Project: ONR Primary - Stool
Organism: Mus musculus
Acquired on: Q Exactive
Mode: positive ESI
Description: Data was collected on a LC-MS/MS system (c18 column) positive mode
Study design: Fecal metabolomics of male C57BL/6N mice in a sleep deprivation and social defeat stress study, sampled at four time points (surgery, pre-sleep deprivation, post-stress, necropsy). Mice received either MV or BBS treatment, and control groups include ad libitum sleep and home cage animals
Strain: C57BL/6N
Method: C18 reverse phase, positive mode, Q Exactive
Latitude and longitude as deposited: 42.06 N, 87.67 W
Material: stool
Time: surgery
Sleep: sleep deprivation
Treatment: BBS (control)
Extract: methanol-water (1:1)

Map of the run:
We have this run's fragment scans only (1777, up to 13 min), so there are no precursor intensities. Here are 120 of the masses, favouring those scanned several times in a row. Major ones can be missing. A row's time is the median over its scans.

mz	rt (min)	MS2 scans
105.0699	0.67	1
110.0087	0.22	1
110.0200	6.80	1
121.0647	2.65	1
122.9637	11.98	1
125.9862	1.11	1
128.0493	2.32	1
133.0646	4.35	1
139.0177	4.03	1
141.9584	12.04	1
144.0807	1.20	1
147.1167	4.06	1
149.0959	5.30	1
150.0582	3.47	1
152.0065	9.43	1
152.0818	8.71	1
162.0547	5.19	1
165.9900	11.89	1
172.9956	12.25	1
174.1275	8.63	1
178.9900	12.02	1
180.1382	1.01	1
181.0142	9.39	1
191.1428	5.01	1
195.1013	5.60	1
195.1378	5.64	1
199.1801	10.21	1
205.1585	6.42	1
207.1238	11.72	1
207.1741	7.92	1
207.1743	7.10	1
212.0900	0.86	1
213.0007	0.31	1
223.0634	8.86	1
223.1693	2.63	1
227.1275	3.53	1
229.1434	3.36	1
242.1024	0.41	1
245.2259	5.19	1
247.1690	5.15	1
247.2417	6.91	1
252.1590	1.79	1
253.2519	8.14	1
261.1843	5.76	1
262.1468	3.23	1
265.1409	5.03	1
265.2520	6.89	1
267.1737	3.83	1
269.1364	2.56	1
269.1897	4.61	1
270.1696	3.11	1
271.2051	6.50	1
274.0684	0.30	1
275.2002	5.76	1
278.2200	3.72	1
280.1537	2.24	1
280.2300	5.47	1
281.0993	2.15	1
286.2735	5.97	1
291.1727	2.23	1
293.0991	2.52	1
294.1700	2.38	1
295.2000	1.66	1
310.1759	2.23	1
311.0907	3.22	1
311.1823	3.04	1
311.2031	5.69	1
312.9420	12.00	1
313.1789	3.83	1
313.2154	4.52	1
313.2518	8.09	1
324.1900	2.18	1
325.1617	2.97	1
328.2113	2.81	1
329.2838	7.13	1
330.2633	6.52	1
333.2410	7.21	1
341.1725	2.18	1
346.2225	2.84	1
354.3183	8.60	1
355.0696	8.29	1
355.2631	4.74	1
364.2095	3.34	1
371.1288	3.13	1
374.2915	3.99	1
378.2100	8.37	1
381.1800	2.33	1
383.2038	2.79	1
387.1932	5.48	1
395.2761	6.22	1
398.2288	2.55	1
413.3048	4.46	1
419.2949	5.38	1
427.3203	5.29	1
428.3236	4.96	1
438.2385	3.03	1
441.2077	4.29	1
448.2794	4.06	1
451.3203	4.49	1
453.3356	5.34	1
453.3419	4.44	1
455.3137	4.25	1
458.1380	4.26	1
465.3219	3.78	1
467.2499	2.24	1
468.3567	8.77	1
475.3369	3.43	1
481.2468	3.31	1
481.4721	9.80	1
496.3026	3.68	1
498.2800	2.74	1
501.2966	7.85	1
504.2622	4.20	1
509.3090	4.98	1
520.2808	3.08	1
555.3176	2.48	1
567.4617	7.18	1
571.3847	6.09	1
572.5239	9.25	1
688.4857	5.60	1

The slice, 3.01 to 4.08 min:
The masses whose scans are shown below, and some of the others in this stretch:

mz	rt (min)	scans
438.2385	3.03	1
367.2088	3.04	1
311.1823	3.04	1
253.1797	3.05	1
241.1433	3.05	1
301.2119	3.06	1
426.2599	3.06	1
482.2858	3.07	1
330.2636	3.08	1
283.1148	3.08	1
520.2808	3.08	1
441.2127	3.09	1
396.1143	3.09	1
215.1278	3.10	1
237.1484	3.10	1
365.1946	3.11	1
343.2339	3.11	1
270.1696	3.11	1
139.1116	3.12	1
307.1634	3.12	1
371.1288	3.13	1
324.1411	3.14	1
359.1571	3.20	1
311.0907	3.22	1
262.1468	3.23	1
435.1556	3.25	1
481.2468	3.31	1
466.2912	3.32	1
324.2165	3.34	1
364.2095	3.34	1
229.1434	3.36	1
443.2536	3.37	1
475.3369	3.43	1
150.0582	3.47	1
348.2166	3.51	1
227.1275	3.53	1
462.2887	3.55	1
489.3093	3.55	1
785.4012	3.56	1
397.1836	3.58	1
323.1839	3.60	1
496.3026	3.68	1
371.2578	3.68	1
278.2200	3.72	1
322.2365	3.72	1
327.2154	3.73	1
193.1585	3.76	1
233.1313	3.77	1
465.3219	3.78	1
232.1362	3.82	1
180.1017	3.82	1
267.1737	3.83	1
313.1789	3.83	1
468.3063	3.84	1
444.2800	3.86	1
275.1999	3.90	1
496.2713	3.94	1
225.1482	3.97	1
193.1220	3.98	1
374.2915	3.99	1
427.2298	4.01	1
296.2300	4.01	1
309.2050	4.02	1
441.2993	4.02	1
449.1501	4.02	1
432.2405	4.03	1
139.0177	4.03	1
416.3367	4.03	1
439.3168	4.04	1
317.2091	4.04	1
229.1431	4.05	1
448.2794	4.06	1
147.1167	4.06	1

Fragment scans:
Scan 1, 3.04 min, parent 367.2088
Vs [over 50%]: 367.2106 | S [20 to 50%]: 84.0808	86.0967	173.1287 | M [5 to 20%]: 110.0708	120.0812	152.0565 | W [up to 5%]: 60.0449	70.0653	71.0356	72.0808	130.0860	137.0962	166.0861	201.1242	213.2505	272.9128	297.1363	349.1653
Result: Fragments with one fitting formula: 173.1287 C8H17N2O2+, 137.0962 C9H13O+, 130.0860 C6H12NO2+, 120.0812 C8H10N+, 110.0708 C5H8N3+, 86.0967 C5H12N+, 84.0808 C5H10N+, 72.0808 C4H10N+, 70.0653 C4H8N+, 60.0449 C2H6NO+. Formula candidates: C16H27N6O4+, score 0.11. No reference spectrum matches.

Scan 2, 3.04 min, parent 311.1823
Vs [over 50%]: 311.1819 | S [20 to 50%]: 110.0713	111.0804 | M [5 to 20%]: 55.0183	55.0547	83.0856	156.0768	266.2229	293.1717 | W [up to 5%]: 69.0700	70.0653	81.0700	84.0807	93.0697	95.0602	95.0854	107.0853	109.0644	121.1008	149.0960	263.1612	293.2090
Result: Ion formula probably C15H28NaO5+. Estimated probability 0.74.
Fragment ions:
  55.0183 C3H3O+
  55.0547 C4H7+
  69.0700 C5H9+
  81.0700 C6H9+
  83.0856 C6H11+
  93.0697 C7H9+
  95.0854 C7H11+
  107.0853 C8H11+
  109.0644 C7H9O+
  111.0804 C7H11O+
  121.1008 C9H13+
  149.0960 C10H13O+
  263.1612 C14H24NaO3+ (loss of CH4O2)
  293.1717 C15H26NaO4+ (loss of H2O)
  311.1819 precursor

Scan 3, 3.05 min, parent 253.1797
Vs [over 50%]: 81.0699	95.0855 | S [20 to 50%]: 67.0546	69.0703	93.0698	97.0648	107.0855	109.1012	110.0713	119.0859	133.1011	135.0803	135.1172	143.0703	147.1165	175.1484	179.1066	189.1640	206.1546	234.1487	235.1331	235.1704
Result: Likely formula C15H24O3 ([M+H]+, ion C15H25O3+). Estimated probability 0.71.
Fragment ions:
  67.0546 C5H7+ (loss of C10H18O3)
  69.0703 C5H9+ (loss of C10H16O3)
  81.0699 C6H9+ (loss of C9H16O3)
  93.0698 C7H9+ (loss of C8H16O3)
  95.0855 C7H11+ (loss of C8H14O3)
  97.0648 C6H9O+ (loss of C9H16O2)
  107.0855 C8H11+ (loss of C7H14O3)
  109.1012 C8H13+ (loss of C7H12O3)
  119.0859 C9H11+ (loss of C6H14O3)
  133.1011 C10H13+ (loss of C5H12O3)
  135.0803 C9H11O+ (loss of C6H14O2)
  135.1172 C10H15+ (loss of C5H10O3)
  143.0703 C7H11O3+ (loss of C8H14)
  147.1165 C11H15+ (loss of C4H10O3)
  175.1484 C13H19+ (loss of C2H6O3)
  179.1066 C11H15O2+ (loss of C4H10O)
  189.1640 C14H21+ (loss of CH2O2 + H2O)

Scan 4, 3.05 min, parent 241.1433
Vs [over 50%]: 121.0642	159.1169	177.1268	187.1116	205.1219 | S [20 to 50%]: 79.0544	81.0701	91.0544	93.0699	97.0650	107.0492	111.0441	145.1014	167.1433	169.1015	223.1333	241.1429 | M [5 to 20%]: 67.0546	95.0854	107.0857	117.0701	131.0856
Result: Neutral losses: H2O to 223.1333, 2 H2O to 205.1219, 3 H2O to 187.1116, CH2O2 + H2O to 177.1268. Fragments with one fitting formula: 167.1433 C11H19O+, 111.0441 C6H7O2+, 107.0857 C8H11+, 107.0492 C7H7O+, 97.0650 C6H9O+, 95.0854 C7H11+, 93.0699 C7H9+, 91.0544 C7H7+, 81.0701 C6H9+, 79.0544 C6H7+, 67.0546 C5H7+. No confident formula. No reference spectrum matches.

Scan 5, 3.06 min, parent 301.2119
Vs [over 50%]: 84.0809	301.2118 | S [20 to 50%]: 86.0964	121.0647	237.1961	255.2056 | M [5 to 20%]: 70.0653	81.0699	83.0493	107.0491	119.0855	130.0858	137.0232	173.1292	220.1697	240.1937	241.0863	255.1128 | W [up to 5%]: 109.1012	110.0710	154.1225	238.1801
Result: Likely formula C15H28N2O4 ([M+H]+, ion C15H29N2O4+). Estimated probability 0.81.
Fragment ions:
  70.0653 C4H8N+
  81.0699 C6H9+
  83.0493 C5H7O+
  84.0809 C5H10N+
  86.0964 C5H12N+
  107.0491 C7H7O+
  109.1012 C8H13+ (loss of C7H16N2O4)
  119.0855 C9H11+
  121.0647 C8H9O+
  130.0858 C6H12NO2+ (loss of C9H17NO2)
  137.0232 C7H5O3+
  154.1225 C9H16NO+ (loss of C6H13NO3)
  173.1292 C8H17N2O2+ (loss of C7H12O2)
  220.1697 C14H22NO+
  237.1961 C14H25N2O+ (loss of CH2O2 + H2O)
  238.1801 C14H24NO2+ (loss of CH5NO2)
  255.2056 C14H27N2O2+ (loss of CH2O2)
  301.2118 precursor
Possible structures for C15H28N2O4 [M+H]+ (probability):
  6-amino-2-(9-oxononanoylamino)hexanoic acid, NCCCCC(NC(=O)CCCCCCCC=O)C(=O)O: 0.08
  6-amino-2-(8-oxononanoylamino)hexanoic acid, CC(=O)CCCCCCC(=O)NC(CCCCN)C(=O)O: 0.04
  not listed: 0.88

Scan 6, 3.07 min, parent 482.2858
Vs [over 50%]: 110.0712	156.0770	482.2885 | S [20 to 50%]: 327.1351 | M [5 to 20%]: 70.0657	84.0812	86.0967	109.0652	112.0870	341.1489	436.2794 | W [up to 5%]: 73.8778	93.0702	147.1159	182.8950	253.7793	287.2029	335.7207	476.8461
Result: Ion formula probably C24H40N3O7+. This scan alone may not settle the call. Estimated probability 0.70.
Fragment ions:
  70.0657 C4H8N+
  84.0812 C5H10N+
  86.0967 C5H12N+
  93.0702 C7H9+
  109.0652 C7H9O+
  110.0712 C5H8N3+
  112.0870 C5H10N3+
  147.1159 C11H15+
  156.0770 C6H10N3O2+
  436.2794 C23H38N3O5+ (loss of CH2O2)
  482.2885 precursor

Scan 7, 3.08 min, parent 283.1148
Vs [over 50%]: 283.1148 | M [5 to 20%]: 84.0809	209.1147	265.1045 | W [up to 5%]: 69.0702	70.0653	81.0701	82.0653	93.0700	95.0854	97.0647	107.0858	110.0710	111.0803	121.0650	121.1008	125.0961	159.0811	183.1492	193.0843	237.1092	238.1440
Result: Neutral losses: H2O to 265.1045, CH2O2 to 237.1092, C2H2O3 to 209.1147. Fragments with one fitting formula: 125.0961 C8H13O+, 121.1008 C9H13+, 121.0650 C8H9O+, 111.0803 C7H11O+, 84.0809 C5H10N+, 82.0653 C5H8N+, 81.0701 C6H9+, 69.0702 C5H9+. No confident formula. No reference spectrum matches.

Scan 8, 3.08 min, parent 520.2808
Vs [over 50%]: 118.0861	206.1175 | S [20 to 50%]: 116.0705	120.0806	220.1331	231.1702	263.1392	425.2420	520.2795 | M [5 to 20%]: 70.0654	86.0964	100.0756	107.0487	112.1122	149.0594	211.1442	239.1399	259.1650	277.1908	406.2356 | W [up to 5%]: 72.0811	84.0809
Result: Ion formula probably C30H38N3O5+. This scan alone may not settle the call. Estimated probability 0.82.
Fragment ions:
  70.0654 C4H8N+
  72.0811 C4H10N+
  84.0809 C5H10N+
  86.0964 C5H12N+
  100.0756 C5H10NO+
  107.0487 C7H7O+
  112.1122 C7H14N+
  116.0705 C5H10NO2+
  118.0861 C5H12NO2+
  120.0806 C8H10N+
  149.0594 C9H9O2+
  206.1175 C12H16NO2+
  211.1442 C11H19N2O2+
  220.1331 C13H18NO2+
  231.1702 C11H23N2O3+
  239.1399 C12H19N2O3+
  259.1650 C12H23N2O4+
  263.1392 C14H19N2O3+
  277.1908 C16H25N2O2+
  425.2420 C25H33N2O4+ (loss of C5H5NO)
  520.2795 precursor

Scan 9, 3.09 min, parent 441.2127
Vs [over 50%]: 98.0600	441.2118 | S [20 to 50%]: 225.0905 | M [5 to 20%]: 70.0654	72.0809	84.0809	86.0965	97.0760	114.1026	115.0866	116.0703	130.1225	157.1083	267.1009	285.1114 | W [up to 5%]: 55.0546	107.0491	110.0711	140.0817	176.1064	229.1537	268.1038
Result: Likely formula C23H28N4O5 ([M+H]+, ion C23H29N4O5+). Estimated probability 0.76.
Fragment ions:
  55.0546 C4H7+
  70.0654 C4H8N+
  72.0809 C4H10N+
  84.0809 C5H10N+
  86.0965 C5H12N+
  97.0760 C5H9N2+
  98.0600 C5H8NO+
  107.0491 C7H7O+
  110.0711 C5H8N3+
  114.1026 C5H12N3+
  115.0866 C5H11N2O+
  116.0703 C5H10NO2+
  130.1225 C7H16NO+
  140.0817 C6H10N3O+
  157.1083 C6H13N4O+
  176.1064 C11H14NO+
  225.0905 C15H13O2+
  229.1537 C11H21N2O3+
  267.1009 C17H15O3+ (loss of C6H14N4O2)
  285.1114 C17H17O4+ (loss of C6H12N4O)
  441.2118 precursor
Possible structures for C23H28N4O5 [M+H]+ (probability):
  N=C(N)NCCCCNC(=O)C1c2cc(CCC(=O)O)ccc2OC1c1ccc(O)cc1 (in silico): 0.13
  N=C(N)NCCCCNC(=O)C1C(c2ccc(O)cc2)C(C(=O)O)C1c1ccc(O)cc1 (in silico): 0.03
  not listed: 0.84

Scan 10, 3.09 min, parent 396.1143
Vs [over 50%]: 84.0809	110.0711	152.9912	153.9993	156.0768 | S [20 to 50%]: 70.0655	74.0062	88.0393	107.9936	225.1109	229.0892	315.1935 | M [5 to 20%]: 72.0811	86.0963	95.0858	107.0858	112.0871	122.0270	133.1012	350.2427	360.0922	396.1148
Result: Fragments with one fitting formula: 156.0768 C6H10N3O2+, 133.1012 C10H13+, 112.0871 C5H10N3+, 110.0711 C5H8N3+, 107.0858 C8H11+, 95.0858 C7H11+, 88.0393 C3H6NO2+, 86.0963 C5H12N+, 84.0809 C5H10N+, 72.0811 C4H10N+, 70.0655 C4H8N+. No confident formula. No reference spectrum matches.

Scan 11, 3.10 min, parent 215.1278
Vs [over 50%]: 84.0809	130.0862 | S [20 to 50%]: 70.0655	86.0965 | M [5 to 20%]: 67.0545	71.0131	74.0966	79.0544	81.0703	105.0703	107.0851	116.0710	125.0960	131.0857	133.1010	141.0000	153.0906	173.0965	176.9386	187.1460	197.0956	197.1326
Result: Fragments with one fitting formula: 125.0960 C8H13O+, 107.0851 C8H11+, 86.0965 C5H12N+, 84.0809 C5H10N+, 81.0703 C6H9+, 79.0544 C6H7+, 74.0966 C4H12N+, 71.0131 C3H3O2+, 70.0655 C4H8N+, 67.0545 C5H7+. No confident formula. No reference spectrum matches.

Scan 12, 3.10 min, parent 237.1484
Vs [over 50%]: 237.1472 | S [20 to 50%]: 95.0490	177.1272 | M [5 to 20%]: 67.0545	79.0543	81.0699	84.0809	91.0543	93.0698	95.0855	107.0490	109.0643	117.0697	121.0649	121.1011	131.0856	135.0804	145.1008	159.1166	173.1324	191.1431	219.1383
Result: Neutral losses: H2O to 219.1383, CH2O2 to 191.1431, C2H4O2 to 177.1272, CH2O2 + H2O to 173.1324. Fragments with one fitting formula: 173.1324 C13H17+, 159.1166 C12H15+, 145.1008 C11H13+, 135.0804 C9H11O+, 131.0856 C10H11+, 121.1011 C9H13+, 121.0649 C8H9O+, 117.0697 C9H9+, 107.0490 C7H7O+, 95.0855 C7H11+, 95.0490 C6H7O+, 93.0698 C7H9+, 91.0543 C7H7+, 84.0809 C5H10N+, 81.0699 C6H9+, 79.0543 C6H7+, 67.0545 C5H7+. No confident formula. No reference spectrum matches.

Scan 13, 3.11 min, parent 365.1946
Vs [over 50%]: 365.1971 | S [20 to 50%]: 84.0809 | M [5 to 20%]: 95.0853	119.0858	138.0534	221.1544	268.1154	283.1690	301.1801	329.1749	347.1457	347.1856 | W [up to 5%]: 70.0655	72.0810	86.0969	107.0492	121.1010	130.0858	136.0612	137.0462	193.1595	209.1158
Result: Neutral losses: H2O to 347.1856, 2 H2O to 329.1749, CH2O2 + H2O to 301.1801. Fragments with one fitting formula: 121.1010 C9H13+, 119.0858 C9H11+, 107.0492 C7H7O+, 95.0853 C7H11+, 86.0969 C5H12N+, 84.0809 C5H10N+, 72.0810 C4H10N+, 70.0655 C4H8N+. No confident formula. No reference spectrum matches.

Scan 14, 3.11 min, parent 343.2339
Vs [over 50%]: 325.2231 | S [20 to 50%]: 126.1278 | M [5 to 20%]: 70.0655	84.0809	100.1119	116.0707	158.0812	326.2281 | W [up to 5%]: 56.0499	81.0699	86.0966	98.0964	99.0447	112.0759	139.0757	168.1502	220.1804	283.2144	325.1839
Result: Neutral losses: H2O to 325.2231. Formula candidates: C16H31N4O4+, score 0.87. Top candidate: [M+H]+ of C16H30N4O4. If C16H31N4O4+: fragments: 325.2231 C16H29N4O3+, 158.0812 C7H12NO3+, 126.1278 C8H16N+, 116.0707 C5H10NO2+, 100.1119 C6H14N+, 84.0809 C5H10N+, 70.0655 C4H8N+. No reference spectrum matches.

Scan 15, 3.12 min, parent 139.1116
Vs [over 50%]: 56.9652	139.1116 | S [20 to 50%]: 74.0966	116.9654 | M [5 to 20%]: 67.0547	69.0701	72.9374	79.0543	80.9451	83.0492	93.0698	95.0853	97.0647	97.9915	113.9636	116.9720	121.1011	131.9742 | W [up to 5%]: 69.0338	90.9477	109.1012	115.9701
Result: Ion formula C9H15O+; adduct and structure open. Some main peaks are unassigned, so the spectrum may be mixed.

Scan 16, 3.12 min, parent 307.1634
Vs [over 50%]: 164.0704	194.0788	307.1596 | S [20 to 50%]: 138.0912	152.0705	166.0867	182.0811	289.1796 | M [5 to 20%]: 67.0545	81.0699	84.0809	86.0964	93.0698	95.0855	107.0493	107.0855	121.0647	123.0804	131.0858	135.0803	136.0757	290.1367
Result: Neutral losses: NH3 to 290.1367. Fragments with one fitting formula: 166.0867 C9H12NO2+, 152.0705 C8H10NO2+, 138.0912 C8H12NO+, 136.0757 C8H10NO+, 135.0803 C9H11O+, 123.0804 C8H11O+, 121.0647 C8H9O+, 107.0855 C8H11+, 107.0493 C7H7O+, 95.0855 C7H11+, 93.0698 C7H9+, 86.0964 C5H12N+, 84.0809 C5H10N+, 81.0699 C6H9+, 67.0545 C5H7+. No confident formula. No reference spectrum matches.

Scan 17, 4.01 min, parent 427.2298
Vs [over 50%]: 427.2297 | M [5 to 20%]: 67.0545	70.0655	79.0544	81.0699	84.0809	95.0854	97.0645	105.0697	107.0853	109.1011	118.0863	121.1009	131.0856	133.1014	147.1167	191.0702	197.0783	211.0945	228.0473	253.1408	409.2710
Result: Fragments with one fitting formula: 147.1167 C11H15+, 133.1014 C10H13+, 131.0856 C10H11+, 121.1009 C9H13+, 118.0863 C5H12NO2+, 109.1011 C8H13+, 107.0853 C8H11+, 105.0697 C8H9+, 97.0645 C6H9O+, 95.0854 C7H11+, 84.0809 C5H10N+, 81.0699 C6H9+, 79.0544 C6H7+, 70.0655 C4H8N+, 67.0545 C5H7+. No confident formula. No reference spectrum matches.

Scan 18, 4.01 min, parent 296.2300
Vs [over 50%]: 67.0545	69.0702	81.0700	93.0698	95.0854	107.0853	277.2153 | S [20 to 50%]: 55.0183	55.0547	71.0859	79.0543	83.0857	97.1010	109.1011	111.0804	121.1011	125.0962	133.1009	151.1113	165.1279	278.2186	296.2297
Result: Likely formula C18H30O3 ([M+H]+, ion C18H31O3+). The selected precursor is its M+1 isotope peak. Estimated probability 0.87.

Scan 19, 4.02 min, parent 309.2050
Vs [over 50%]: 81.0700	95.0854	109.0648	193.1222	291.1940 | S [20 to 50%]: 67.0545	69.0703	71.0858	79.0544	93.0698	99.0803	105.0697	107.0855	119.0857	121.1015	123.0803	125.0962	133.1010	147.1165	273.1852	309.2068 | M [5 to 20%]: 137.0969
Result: Neutral losses: H2O to 291.1940, 2 H2O to 273.1852. Fragments with one fitting formula: 147.1165 C11H15+, 133.1010 C10H13+, 125.0962 C8H13O+, 123.0803 C8H11O+, 121.1015 C9H13+, 119.0857 C9H11+, 109.0648 C7H9O+, 107.0855 C8H11+, 105.0697 C8H9+, 99.0803 C6H11O+, 95.0854 C7H11+, 93.0698 C7H9+, 81.0700 C6H9+, 79.0544 C6H7+, 71.0858 C5H11+, 69.0703 C5H9+, 67.0545 C5H7+. No confident formula. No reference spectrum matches.

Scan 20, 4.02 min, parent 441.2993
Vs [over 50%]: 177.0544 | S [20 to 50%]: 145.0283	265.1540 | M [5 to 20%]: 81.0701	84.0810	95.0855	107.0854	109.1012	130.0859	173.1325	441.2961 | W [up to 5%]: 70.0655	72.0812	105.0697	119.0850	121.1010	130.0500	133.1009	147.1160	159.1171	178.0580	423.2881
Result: Fragments with one fitting formula: 173.1325 C13H17+, 130.0859 C6H12NO2+, 109.1012 C8H13+, 107.0854 C8H11+, 95.0855 C7H11+, 84.0810 C5H10N+, 81.0701 C6H9+. No confident formula. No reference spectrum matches.

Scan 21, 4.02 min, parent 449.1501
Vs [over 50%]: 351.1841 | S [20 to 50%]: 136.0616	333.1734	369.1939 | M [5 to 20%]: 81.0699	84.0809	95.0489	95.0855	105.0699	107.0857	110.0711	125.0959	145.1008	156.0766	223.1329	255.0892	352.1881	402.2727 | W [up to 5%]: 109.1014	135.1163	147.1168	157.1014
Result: Neutral losses: SO3 to 369.1939. Fragments with one fitting formula: 156.0766 C6H10N3O2+, 145.1008 C11H13+, 136.0616 C5H6N5+, 125.0959 C8H13O+, 110.0711 C5H8N3+, 107.0857 C8H11+, 105.0699 C8H9+, 95.0855 C7H11+, 95.0489 C6H7O+, 84.0809 C5H10N+, 81.0699 C6H9+. No confident formula. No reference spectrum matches.

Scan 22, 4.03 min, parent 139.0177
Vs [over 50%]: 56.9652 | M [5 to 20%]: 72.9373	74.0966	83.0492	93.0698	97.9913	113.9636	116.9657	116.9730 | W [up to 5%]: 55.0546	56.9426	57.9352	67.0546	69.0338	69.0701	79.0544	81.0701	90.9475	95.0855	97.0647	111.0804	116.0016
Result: Likely inorganic or metal-containing ion. Estimated probability 0.80.

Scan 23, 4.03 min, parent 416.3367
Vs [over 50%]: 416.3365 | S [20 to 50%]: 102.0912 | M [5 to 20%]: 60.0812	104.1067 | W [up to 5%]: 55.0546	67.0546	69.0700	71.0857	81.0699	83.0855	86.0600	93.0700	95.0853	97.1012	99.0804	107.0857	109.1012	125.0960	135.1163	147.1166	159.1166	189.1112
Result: Ion formula probably C23H46NO5+. Estimated probability 0.85.
Fragment ions:
  55.0546 C4H7+
  60.0812 C3H10N+
  67.0546 C5H7+
  69.0700 C5H9+
  71.0857 C5H11+
  81.0699 C6H9+
  83.0855 C6H11+
  86.0600 C4H8NO+
  93.0700 C7H9+
  95.0853 C7H11+
  97.1012 C7H13+
  99.0804 C6H11O+
  102.0912 C5H12NO+
  104.1067 C5H14NO+
  107.0857 C8H11+
  109.1012 C8H13+
  125.0960 C8H13O+
  135.1163 C10H15+
  147.1166 C11H15+
  159.1166 C12H15+
  189.1112 C9H17O4+
  416.3365 precursor

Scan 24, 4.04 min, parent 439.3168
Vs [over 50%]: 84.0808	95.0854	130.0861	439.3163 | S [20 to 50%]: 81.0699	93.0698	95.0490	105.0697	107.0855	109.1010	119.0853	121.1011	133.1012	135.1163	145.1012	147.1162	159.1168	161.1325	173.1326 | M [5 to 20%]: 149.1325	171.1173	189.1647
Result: Ion formula probably C24H43N2O5+. This ion alone may not settle the call. Estimated probability 0.68.
Fragment ions:
  81.0699 C6H9+
  84.0808 C5H10N+
  93.0698 C7H9+
  95.0490 C6H7O+
  95.0854 C7H11+
  105.0697 C8H9+
  107.0855 C8H11+
  109.1010 C8H13+
  119.0853 C9H11+
  121.1011 C9H13+
  130.0861 C6H12NO2+
  133.1012 C10H13+
  135.1163 C10H15+
  145.1012 C11H13+
  147.1162 C11H15+
  149.1325 C11H17+
  159.1168 C12H15+
  161.1325 C12H17+
  171.1173 C13H15+
  173.1326 C13H17+
  189.1647 C14H21+
  439.3163 precursor

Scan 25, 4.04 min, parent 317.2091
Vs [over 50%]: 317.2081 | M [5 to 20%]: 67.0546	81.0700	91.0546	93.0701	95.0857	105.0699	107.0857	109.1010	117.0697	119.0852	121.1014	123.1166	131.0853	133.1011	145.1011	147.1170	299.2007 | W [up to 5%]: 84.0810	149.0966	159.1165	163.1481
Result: Fragments with one fitting formula: 163.1481 C12H19+, 159.1165 C12H15+, 149.0966 C10H13O+, 147.1170 C11H15+, 133.1011 C10H13+, 131.0853 C10H11+, 123.1166 C9H15+, 121.1014 C9H13+, 119.0852 C9H11+, 117.0697 C9H9+, 109.1010 C8H13+, 107.0857 C8H11+, 105.0699 C8H9+, 95.0857 C7H11+, 93.0701 C7H9+, 91.0546 C7H7+, 84.0810 C5H10N+, 81.0700 C6H9+, 67.0546 C5H7+. No confident formula. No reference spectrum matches.

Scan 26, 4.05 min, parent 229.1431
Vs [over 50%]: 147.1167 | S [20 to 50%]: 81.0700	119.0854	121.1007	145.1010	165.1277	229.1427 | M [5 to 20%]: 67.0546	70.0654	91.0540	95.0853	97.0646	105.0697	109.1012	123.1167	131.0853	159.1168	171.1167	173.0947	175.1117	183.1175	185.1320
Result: Neutral losses: 3 H2O to 175.1117, CH2O2 + H2O to 165.1277. Fragments with one fitting formula: 165.1277 C11H17O+, 123.1167 C9H15+, 121.1007 C9H13+, 109.1012 C8H13+, 97.0646 C6H9O+, 95.0853 C7H11+, 81.0700 C6H9+, 70.0654 C4H8N+, 67.0546 C5H7+. No confident formula. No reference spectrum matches.

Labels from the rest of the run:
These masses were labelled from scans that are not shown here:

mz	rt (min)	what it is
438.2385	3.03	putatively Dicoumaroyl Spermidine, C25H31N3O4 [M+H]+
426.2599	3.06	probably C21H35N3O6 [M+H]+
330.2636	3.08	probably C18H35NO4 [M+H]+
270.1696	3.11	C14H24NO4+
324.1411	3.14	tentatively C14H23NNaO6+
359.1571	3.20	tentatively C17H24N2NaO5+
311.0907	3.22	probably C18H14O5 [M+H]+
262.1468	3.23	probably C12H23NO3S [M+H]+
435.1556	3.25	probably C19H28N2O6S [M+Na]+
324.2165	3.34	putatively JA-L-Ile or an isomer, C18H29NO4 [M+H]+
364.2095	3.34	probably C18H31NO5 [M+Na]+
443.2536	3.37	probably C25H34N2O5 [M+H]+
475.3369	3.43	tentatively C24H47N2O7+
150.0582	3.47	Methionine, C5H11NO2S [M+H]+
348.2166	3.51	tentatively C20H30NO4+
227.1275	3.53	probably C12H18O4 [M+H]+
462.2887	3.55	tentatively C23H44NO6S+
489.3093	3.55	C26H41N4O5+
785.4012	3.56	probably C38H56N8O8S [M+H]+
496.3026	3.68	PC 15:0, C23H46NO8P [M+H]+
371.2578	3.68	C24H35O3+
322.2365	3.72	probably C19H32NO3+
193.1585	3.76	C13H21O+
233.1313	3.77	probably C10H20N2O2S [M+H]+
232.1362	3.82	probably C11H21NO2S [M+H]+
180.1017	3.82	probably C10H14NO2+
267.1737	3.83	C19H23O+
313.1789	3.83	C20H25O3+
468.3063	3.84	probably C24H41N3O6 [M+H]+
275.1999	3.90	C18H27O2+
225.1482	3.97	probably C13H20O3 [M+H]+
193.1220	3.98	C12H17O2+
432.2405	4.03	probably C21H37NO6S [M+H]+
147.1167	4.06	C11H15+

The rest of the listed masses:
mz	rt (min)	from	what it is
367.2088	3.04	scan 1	unassigned
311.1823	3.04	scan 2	tentatively C15H28NaO5+
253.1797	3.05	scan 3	probably C15H24O3 [M+H]+
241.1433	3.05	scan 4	unassigned
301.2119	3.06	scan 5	probably C15H28N2O4 [M+H]+
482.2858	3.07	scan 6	tentatively C24H40N3O7+
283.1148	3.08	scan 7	unassigned
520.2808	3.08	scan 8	tentatively C30H38N3O5+
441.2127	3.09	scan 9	probably C23H28N4O5 [M+H]+
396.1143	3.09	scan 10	unassigned
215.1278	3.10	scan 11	unassigned
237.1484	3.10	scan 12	unassigned
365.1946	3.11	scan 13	unassigned
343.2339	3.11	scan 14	unassigned
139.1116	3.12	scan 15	probably C9H15O+ (the spectrum may be mixed)
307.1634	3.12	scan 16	unassigned
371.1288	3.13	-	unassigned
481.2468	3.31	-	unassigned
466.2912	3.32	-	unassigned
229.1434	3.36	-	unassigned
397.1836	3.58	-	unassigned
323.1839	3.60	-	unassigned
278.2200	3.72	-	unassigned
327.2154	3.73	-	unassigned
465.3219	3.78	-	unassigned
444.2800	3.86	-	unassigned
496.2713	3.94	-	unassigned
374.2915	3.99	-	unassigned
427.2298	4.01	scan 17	unassigned
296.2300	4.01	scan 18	perhaps an isotope peak of C18H31O3+
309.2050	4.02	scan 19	unassigned
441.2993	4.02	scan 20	unassigned
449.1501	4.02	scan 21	unassigned
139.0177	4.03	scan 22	probably an inorganic or metal-containing ion
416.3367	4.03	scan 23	tentatively C23H46NO5+
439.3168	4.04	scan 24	tentatively C24H43N2O5+
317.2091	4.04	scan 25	unassigned
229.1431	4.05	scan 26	unassigned
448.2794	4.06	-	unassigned